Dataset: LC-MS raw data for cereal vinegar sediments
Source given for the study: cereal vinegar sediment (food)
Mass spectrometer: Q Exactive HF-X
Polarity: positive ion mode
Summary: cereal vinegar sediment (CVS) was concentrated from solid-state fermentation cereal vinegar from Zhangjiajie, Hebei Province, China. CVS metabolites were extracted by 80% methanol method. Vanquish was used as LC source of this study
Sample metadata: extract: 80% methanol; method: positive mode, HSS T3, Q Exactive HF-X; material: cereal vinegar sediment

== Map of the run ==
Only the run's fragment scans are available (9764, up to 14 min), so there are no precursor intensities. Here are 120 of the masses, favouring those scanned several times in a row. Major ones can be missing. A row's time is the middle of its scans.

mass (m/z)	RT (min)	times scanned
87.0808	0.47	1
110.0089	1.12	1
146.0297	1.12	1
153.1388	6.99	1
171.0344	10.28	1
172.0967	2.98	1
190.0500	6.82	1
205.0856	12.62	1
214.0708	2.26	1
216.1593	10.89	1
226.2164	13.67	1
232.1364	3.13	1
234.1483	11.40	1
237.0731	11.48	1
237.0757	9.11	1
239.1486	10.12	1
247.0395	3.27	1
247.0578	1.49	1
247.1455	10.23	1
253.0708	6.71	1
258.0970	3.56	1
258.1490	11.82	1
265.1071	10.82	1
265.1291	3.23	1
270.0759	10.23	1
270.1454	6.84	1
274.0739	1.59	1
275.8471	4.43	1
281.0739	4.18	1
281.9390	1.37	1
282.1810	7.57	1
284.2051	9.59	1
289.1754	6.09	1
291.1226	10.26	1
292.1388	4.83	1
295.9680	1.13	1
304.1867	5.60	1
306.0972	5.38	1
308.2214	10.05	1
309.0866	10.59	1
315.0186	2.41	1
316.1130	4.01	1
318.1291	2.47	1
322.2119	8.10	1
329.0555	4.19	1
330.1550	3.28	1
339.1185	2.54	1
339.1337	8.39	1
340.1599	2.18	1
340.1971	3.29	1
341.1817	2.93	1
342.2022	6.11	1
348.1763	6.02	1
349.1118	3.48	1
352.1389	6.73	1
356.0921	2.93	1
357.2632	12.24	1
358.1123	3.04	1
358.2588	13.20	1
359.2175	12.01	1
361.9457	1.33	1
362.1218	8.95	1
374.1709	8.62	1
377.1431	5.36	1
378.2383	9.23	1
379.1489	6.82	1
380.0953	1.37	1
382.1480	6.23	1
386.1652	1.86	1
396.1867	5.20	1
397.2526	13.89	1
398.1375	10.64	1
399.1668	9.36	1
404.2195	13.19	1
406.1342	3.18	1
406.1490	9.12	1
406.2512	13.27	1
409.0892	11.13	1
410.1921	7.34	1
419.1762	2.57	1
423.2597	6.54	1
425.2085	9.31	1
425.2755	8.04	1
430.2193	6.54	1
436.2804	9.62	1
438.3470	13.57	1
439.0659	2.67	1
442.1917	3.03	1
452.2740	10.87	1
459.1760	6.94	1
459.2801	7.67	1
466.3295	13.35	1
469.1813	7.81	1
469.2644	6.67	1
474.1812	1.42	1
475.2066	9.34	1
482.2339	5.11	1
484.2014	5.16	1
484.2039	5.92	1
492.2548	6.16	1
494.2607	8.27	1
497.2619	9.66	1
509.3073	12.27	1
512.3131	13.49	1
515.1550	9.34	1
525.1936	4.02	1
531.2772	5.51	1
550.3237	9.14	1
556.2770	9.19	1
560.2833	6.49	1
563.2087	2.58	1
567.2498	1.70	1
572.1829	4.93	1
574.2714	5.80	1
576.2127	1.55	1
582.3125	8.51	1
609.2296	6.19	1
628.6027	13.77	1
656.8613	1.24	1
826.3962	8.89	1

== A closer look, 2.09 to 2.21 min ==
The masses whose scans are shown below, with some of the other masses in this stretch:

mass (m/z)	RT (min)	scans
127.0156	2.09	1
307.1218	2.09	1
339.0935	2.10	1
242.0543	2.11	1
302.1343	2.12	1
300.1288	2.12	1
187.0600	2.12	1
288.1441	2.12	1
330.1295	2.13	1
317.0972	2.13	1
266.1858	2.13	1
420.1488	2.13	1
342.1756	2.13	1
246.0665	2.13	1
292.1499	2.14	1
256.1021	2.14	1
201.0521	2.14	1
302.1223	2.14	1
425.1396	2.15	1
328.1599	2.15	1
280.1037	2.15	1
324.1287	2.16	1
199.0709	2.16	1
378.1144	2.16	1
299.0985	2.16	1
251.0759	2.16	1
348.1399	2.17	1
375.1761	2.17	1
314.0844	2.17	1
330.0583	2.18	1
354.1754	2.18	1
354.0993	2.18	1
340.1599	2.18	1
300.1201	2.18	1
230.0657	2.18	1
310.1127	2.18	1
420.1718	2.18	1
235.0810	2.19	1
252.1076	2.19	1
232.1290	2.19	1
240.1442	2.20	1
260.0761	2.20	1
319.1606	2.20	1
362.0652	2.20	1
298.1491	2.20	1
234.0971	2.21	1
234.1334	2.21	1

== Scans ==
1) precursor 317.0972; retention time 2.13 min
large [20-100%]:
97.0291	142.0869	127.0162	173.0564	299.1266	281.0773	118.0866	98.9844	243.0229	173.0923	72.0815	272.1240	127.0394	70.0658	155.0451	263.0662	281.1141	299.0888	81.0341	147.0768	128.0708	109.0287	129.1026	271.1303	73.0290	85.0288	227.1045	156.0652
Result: Best ion formula, uncertain: C12H17N2O8+. (p = 0.84).
Fragment ions: 299.0888: C12H15N2O7+; 281.0773: C12H13N2O6+; 227.1045: C10H15N2O4+; 173.0923: C7H13N2O3+; 173.0564: C6H9N2O4+; 155.0451: C6H7N2O3+; 147.0768: C5H11N2O3+; 142.0869: C7H12NO2+; 129.1026: C6H13N2O+; 128.0708: C6H10NO2+; 127.0394: C6H7O3+; 118.0866: C5H12NO2+; 109.0287: C6H5O2+; 97.0291: C5H5O2+; 85.0288: C4H5O2+; 81.0341: C5H5O+; 73.0290: C3H5O2+; 72.0815: C4H10N+; 70.0658: C4H8N+

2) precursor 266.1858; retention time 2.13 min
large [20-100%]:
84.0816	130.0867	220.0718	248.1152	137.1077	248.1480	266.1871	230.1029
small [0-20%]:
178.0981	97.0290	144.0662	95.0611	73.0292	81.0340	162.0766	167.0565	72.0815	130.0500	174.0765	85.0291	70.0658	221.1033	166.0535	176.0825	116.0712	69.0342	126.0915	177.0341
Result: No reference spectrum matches. No confident formula. Low-mass fragments fit 137.1077 C8H13N2+, 130.0867 C6H12NO2+, 126.0915 C7H12NO+, 116.0712 C5H10NO2+, 97.0290 C5H5O2+, 95.0611 C5H7N2+, 85.0291 C4H5O2+, 84.0816 C5H10N+, 81.0340 C5H5O+, 73.0292 C3H5O2+, 72.0815 C4H10N+, 70.0658 C4H8N+, 69.0342 C4H5O+. Possible markers: 84.0816 (lysine or pipecolate immonium).

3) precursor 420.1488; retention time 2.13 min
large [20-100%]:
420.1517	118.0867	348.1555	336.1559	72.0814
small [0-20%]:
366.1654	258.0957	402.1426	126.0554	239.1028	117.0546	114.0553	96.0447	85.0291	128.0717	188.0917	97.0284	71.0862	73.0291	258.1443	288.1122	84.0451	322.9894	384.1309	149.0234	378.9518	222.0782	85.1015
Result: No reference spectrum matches. No confident formula. Mass differences fit 2 H2O to 384.1309, C12H20O10 to 96.0447. Low-mass fragments fit 128.0717 C6H10NO2+, 126.0554 C6H8NO2+, 118.0867 C5H12NO2+, 117.0546 C5H9O3+, 114.0553 C5H8NO2+, 97.0284 C5H5O2+, 96.0447 C5H6NO+, 85.1015 C6H13+, 85.0291 C4H5O2+, 84.0451 C4H6NO+, 73.0291 C3H5O2+, 72.0814 C4H10N+, 71.0862 C5H11+.

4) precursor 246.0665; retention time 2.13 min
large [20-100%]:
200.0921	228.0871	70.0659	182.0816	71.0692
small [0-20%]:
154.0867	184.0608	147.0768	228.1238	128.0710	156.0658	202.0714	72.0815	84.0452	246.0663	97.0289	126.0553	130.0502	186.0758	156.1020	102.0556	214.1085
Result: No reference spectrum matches. No confident formula. Low-mass fragments fit 154.0867 C8H12NO2+, 70.0659 C4H8N+. Possible markers: 70.0659 (proline immonium).

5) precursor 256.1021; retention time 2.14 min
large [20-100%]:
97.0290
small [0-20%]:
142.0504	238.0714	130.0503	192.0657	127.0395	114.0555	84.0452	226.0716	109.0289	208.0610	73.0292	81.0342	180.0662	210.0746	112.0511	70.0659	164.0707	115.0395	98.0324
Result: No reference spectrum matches. Formula candidates: C8H18NO8+ 0.35. Low-mass fragments fit 142.0504 C6H8NO3+, 130.0503 C5H8NO3+, 127.0395 C6H7O3+, 114.0555 C5H8NO2+, 97.0290 C5H5O2+, 84.0452 C4H6NO+.

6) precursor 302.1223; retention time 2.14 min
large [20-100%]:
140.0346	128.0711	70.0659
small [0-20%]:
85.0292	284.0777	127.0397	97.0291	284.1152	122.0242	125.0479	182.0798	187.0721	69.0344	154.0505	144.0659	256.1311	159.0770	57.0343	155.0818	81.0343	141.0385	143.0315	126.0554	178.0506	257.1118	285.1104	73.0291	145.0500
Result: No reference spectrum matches. Formula candidates: C13H20NO7+ 0.75. The first would be C13H19NO7 as [M+H]+. Under C13H20NO7+: peaks explained: 284.1152 C13H18NO6+, 140.0346 C6H6NO3+, 128.0711 C6H10NO2+, 127.0397 C6H7O3+, 122.0242 C6H4NO2+, 97.0291 C5H5O2+, 85.0292 C4H5O2+, 70.0659 C4H8N+.

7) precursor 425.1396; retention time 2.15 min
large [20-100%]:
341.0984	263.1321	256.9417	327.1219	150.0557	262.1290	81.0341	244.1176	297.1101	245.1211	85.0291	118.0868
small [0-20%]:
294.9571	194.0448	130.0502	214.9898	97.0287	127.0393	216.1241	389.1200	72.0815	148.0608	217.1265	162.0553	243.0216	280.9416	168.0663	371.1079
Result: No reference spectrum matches. No confident formula. Mass differences fit 2 H2O to 389.1200. Low-mass fragments fit 168.0663 C8H10NO3+, 130.0502 C5H8NO3+, 127.0393 C6H7O3+, 118.0868 C5H12NO2+, 97.0287 C5H5O2+, 85.0291 C4H5O2+, 81.0341 C5H5O+, 72.0815 C4H10N+.

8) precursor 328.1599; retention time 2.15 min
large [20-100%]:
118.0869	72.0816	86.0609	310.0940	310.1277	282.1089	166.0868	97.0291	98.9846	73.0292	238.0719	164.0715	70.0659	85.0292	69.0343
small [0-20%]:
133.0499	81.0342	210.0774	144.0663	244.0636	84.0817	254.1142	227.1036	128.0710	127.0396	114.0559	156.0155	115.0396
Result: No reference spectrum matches. Formula candidates: C12H26NO9+ 0.69. Under C12H26NO9+: peaks explained: 210.0774 C10H12NO4+, 166.0868 C9H12NO2+, 164.0715 C9H10NO2+, 156.0155 C2H6NO7+, 133.0499 C5H9O4+, 127.0396 C6H7O3+, 115.0396 C5H7O3+, 97.0291 C5H5O2+, 85.0292 C4H5O2+, 81.0342 C5H5O+, 73.0292 C3H5O2+, 69.0343 C4H5O+.

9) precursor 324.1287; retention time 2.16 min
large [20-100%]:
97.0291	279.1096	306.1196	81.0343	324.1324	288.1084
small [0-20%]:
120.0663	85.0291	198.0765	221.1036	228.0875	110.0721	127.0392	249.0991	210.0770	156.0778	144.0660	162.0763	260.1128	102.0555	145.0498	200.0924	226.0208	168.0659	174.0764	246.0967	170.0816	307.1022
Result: Ion C12H22NO9+, likely [M+H]+ of C12H21NO9; structure open. (p = 0.85).
Fragment ions: 324.1324: C12H22NO9+ precursor; 306.1196: C12H20NO8+; 288.1084: C12H18NO7+; 279.1096: C11H19O8+; 228.0875: C10H14NO5+; 226.0208: C5H8NO9+; 221.1036: C9H17O6+; 210.0770: C10H12NO4+; 200.0924: C9H14NO4+; 198.0765: C9H12NO4+; 174.0764: C7H12NO4+; 170.0816: C8H12NO3+; 168.0659: C8H10NO3+; 162.0763: C6H12NO4+; 145.0498: C6H9O4+; 144.0660: C6H10NO3+; 127.0392: C6H7O3+; 120.0663: C4H10NO3+; 102.0555: C4H8NO2+; 97.0291: C5H5O2+; 85.0291: C4H5O2+; 81.0343: C5H5O+

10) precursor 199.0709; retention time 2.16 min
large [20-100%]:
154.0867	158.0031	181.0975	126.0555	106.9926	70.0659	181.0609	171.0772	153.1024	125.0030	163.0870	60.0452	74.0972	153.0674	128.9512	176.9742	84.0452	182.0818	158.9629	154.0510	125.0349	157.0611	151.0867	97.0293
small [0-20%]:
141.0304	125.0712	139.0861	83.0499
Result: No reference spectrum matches. No confident formula. Mass differences fit H2O to 181.0609, CO to 171.0772, CH3NO to 154.0510, CH2O2 to 153.0674. Low-mass fragments fit 171.0772 C7H11N2O3+, 157.0611 C6H9N2O3+, 154.0510 C7H8NO3+, 141.0304 C5H5N2O3+, 126.0555 C6H8NO2+, 125.0712 C6H9N2O+, 125.0349 C5H5N2O2+, 97.0293 C5H5O2+, 84.0452 C4H6NO+, 83.0499 C5H7O+, 74.0972 C4H12N+, 70.0659 C4H8N+, 60.0452 C2H6NO+. Possible markers: 84.0452 (glutamate or glutamine fragment), 70.0659 (proline immonium).

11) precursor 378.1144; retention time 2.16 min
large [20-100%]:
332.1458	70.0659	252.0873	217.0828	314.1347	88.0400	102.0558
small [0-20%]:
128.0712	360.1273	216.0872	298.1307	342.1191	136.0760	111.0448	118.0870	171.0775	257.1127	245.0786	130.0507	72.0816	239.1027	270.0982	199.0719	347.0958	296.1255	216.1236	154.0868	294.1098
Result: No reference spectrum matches. No confident formula. Low-mass fragments fit 171.0775 C7H11N2O3+, 154.0868 C8H12NO2+, 136.0760 C8H10NO+, 130.0507 C5H8NO3+, 128.0712 C6H10NO2+, 118.0870 C5H12NO2+, 111.0448 C6H7O2+, 102.0558 C4H8NO2+, 88.0400 C3H6NO2+, 72.0816 C4H10N+, 70.0659 C4H8N+. Possible markers: 70.0659 (proline immonium).

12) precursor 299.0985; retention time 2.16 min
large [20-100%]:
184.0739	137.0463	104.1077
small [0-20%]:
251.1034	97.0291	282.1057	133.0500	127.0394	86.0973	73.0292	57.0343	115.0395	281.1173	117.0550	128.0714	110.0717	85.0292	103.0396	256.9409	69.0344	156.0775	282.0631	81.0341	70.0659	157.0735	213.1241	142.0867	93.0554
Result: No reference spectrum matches. Formula candidates: C11H15N4O6+ 0.82. The first would be C11H14N4O6 as [M+H]+. Under C11H15N4O6+: fragment formulas: 137.0463 C5H5N4O+, 133.0500 C5H9O4+, 128.0714 C6H10NO2+, 127.0394 C6H7O3+, 117.0550 C5H9O3+, 115.0395 C5H7O3+, 110.0717 C5H8N3+, 103.0396 C4H7O3+, 97.0291 C5H5O2+, 86.0973 C5H12N+, 85.0292 C4H5O2+, 73.0292 C3H5O2+, 69.0344 C4H5O+, 57.0343 C3H5O+. Mass differences fit C6H10O5 to 137.0463.

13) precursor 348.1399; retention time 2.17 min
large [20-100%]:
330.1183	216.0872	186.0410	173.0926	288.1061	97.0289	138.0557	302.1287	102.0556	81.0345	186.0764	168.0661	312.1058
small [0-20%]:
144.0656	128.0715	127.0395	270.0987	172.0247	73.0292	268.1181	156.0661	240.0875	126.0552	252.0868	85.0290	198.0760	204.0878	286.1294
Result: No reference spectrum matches. No confident formula. Low-mass fragments fit 173.0926 C7H13N2O3+, 172.0247 C6H6NO5+, 168.0661 C8H10NO3+, 156.0661 C7H10NO3+, 144.0656 C6H10NO3+, 138.0557 C7H8NO2+, 128.0715 C6H10NO2+, 127.0395 C6H7O3+, 126.0552 C6H8NO2+, 102.0556 C4H8NO2+, 97.0289 C5H5O2+, 85.0290 C4H5O2+, 81.0345 C5H5O+, 73.0292 C3H5O2+.

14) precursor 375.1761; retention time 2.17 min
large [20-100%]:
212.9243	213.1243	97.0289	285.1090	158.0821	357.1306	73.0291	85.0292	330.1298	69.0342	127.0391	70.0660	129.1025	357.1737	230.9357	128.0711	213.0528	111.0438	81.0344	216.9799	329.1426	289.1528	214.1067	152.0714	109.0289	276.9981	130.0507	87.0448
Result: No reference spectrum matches. No confident formula. Mass differences fit C6H10O5 to 213.1243. Low-mass fragments fit 158.0821 C7H12NO3+, 152.0714 C8H10NO2+, 130.0507 C5H8NO3+, 129.1025 C6H13N2O+, 128.0711 C6H10NO2+, 127.0391 C6H7O3+, 109.0289 C6H5O2+, 97.0289 C5H5O2+, 87.0448 C4H7O2+, 85.0292 C4H5O2+, 81.0344 C5H5O+, 73.0291 C3H5O2+, 70.0660 C4H8N+, 69.0342 C4H5O+. Possible markers: 70.0660 (proline immonium).

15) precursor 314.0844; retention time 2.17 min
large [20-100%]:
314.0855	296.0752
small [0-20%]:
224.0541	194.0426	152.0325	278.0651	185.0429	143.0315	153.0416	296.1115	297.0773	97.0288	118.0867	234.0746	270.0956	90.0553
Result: Tentatively N-Fructosyl pyroglutamate, O=C(O)C1CCC(=O)N1CC1(O)OC(CO)C(O)C1O or a related isomer (C11H17NO8, [M+Na]+). (p = 0.54).
Structure candidates for C11H17NO8 [M+Na]+, most likely first: N-Fructosyl pyroglutamate, O=C(O)C1CCC(=O)N1CC1(O)OC(CO)C(O)C1O, p=18%; O=C(O)C1CCC(=O)N1CC1(O)OCC(O)C(O)C1O, p=9%; none of these, p=73%
Fragment ions: 314.0855: C11H17NNaO8+ precursor; 296.0752: C11H15NNaO7+; 224.0541: C8H11NNaO5+; 194.0426: C7H9NNaO4+; 185.0429: C6H10NaO5+; 152.0325: C5H7NNaO3+

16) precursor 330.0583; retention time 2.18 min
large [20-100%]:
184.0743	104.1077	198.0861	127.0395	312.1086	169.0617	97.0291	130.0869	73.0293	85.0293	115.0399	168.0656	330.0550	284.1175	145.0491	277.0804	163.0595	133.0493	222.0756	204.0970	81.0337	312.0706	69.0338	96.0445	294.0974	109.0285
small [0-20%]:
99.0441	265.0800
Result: Appears at about the same time as scan 15, and the two masses fit one molecule, C11H17NO8, as [M+Na]+ there and [M+K]+ here. Going by this scan only: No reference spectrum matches. No confident formula. Low-mass fragments fit 169.0617 C7H9N2O3+, 130.0869 C6H12NO2+, 127.0395 C6H7O3+, 115.0399 C5H7O3+, 109.0285 C6H5O2+, 104.1077 C5H14NO+, 99.0441 C5H7O2+, 97.0291 C5H5O2+, 96.0445 C5H6NO+, 85.0293 C4H5O2+, 81.0337 C5H5O+, 73.0293 C3H5O2+, 69.0338 C4H5O+. Possible markers: 104.1077 (choline).

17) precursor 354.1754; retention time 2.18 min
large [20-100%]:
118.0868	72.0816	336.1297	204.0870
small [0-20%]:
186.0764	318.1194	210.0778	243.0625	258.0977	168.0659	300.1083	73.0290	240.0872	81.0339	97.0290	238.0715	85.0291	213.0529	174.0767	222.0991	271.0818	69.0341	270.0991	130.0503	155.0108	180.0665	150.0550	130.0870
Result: Best ion formula, uncertain: C14H28NO9+. (p = 0.53).
Fragment ions: 270.0991: C12H16NO6+; 258.0977: C11H16NO6+; 240.0872: C11H14NO5+; 238.0715: C11H12NO5+; 222.0991: C8H16NO6+; 204.0870: C8H14NO5+; 186.0764: C8H12NO4+; 180.0665: C9H10NO3+; 174.0767: C7H12NO4+; 168.0659: C8H10NO3+; 150.0550: C8H8NO2+; 130.0870: C6H12NO2+; 130.0503: C5H8NO3+; 118.0868: C5H12NO2+; 97.0290: C5H5O2+; 85.0291: C4H5O2+; 81.0339: C5H5O+; 73.0290: C3H5O2+; 72.0816: C4H10N+; 69.0341: C4H5O+

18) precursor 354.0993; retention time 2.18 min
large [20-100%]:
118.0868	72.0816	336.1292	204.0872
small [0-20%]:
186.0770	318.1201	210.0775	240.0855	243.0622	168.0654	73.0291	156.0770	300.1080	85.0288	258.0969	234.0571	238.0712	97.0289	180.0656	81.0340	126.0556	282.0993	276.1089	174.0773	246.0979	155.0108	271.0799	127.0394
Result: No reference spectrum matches. No confident formula. Low-mass fragments fit 118.0868 C5H12NO2+, 97.0289 C5H5O2+, 85.0288 C4H5O2+, 81.0340 C5H5O+, 73.0291 C3H5O2+, 72.0816 C4H10N+.

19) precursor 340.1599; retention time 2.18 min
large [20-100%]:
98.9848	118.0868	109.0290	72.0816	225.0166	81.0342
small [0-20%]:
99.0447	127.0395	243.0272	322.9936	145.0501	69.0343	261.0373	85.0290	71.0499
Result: Best ion formula, uncertain: C13H26NO9+. This ion alone may not settle the call. (p = 0.70).
Fragment ions: 145.0501: C6H9O4+; 127.0395: C6H7O3+; 118.0868: C5H12NO2+; 109.0290: C6H5O2+; 99.0447: C5H7O2+; 81.0342: C5H5O+; 72.0816: C4H10N+

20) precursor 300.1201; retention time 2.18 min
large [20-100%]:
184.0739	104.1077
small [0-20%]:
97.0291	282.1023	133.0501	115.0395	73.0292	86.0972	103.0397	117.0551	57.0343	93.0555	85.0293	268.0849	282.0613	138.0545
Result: Probably LPC 2:0, C10H22NO7P, as [M+H]+. (p = 0.76).
Fragment ions: 184.0739: C5H15NO4P+; 133.0501: C5H9O4+; 117.0551: C5H9O3+; 115.0395: C5H7O3+; 104.1077: C5H14NO+; 103.0397: C4H7O3+; 97.0291: C5H5O2+; 86.0972: C5H12N+; 73.0292: C3H5O2+

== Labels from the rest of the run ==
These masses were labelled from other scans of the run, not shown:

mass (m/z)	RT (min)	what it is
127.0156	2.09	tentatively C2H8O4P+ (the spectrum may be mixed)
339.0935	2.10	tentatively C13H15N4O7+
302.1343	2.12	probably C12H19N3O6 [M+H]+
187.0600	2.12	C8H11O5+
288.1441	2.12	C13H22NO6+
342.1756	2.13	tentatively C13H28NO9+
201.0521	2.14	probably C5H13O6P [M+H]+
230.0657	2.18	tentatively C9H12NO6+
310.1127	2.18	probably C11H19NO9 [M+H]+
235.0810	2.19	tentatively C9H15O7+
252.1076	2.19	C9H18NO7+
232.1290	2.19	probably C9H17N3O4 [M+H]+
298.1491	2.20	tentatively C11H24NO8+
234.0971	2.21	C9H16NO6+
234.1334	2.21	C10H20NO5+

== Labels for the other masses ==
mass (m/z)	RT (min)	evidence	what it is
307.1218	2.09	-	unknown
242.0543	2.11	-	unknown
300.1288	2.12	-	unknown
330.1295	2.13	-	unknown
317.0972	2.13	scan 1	tentatively C12H17N2O8+
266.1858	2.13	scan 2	unknown
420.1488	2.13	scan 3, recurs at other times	unknown (perhaps background, or a peak's tail)
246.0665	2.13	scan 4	unknown
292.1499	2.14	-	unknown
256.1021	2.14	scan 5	unknown
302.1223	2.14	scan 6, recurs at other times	unknown (perhaps background, or a peak's tail)
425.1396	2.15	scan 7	unknown
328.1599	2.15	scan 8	unknown
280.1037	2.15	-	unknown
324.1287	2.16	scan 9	probably C12H21NO9 [M+H]+
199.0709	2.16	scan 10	unknown
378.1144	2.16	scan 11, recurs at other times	unknown (perhaps background, or a peak's tail)
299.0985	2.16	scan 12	unknown
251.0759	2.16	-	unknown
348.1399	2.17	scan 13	unknown
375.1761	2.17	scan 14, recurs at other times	unknown (perhaps background, or a peak's tail)
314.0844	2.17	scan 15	tentatively N-Fructosyl pyroglutamate or an isomer, C11H17NO8 [M+Na]+
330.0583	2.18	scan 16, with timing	probably [M+K]+ of the molecule that gives 314.0844 (tentatively N-Fructosyl pyroglutamate or an isomer)
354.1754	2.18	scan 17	tentatively C14H28NO9+
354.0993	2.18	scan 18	unknown
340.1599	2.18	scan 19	tentatively C13H26NO9+
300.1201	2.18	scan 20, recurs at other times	likely LPC 2:0, C10H22NO7P [M+H]+, often an added standard (perhaps background, or a peak's tail)
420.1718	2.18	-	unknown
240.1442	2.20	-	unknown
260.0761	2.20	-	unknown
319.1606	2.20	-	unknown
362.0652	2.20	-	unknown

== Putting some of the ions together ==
- At 2.17 min, 2 masses probably come from one molecule, tentatively N-Fructosyl pyroglutamate or an isomer (C11H17NO8): 314.0844 [M+Na]+ and 330.0583 [M+K]+.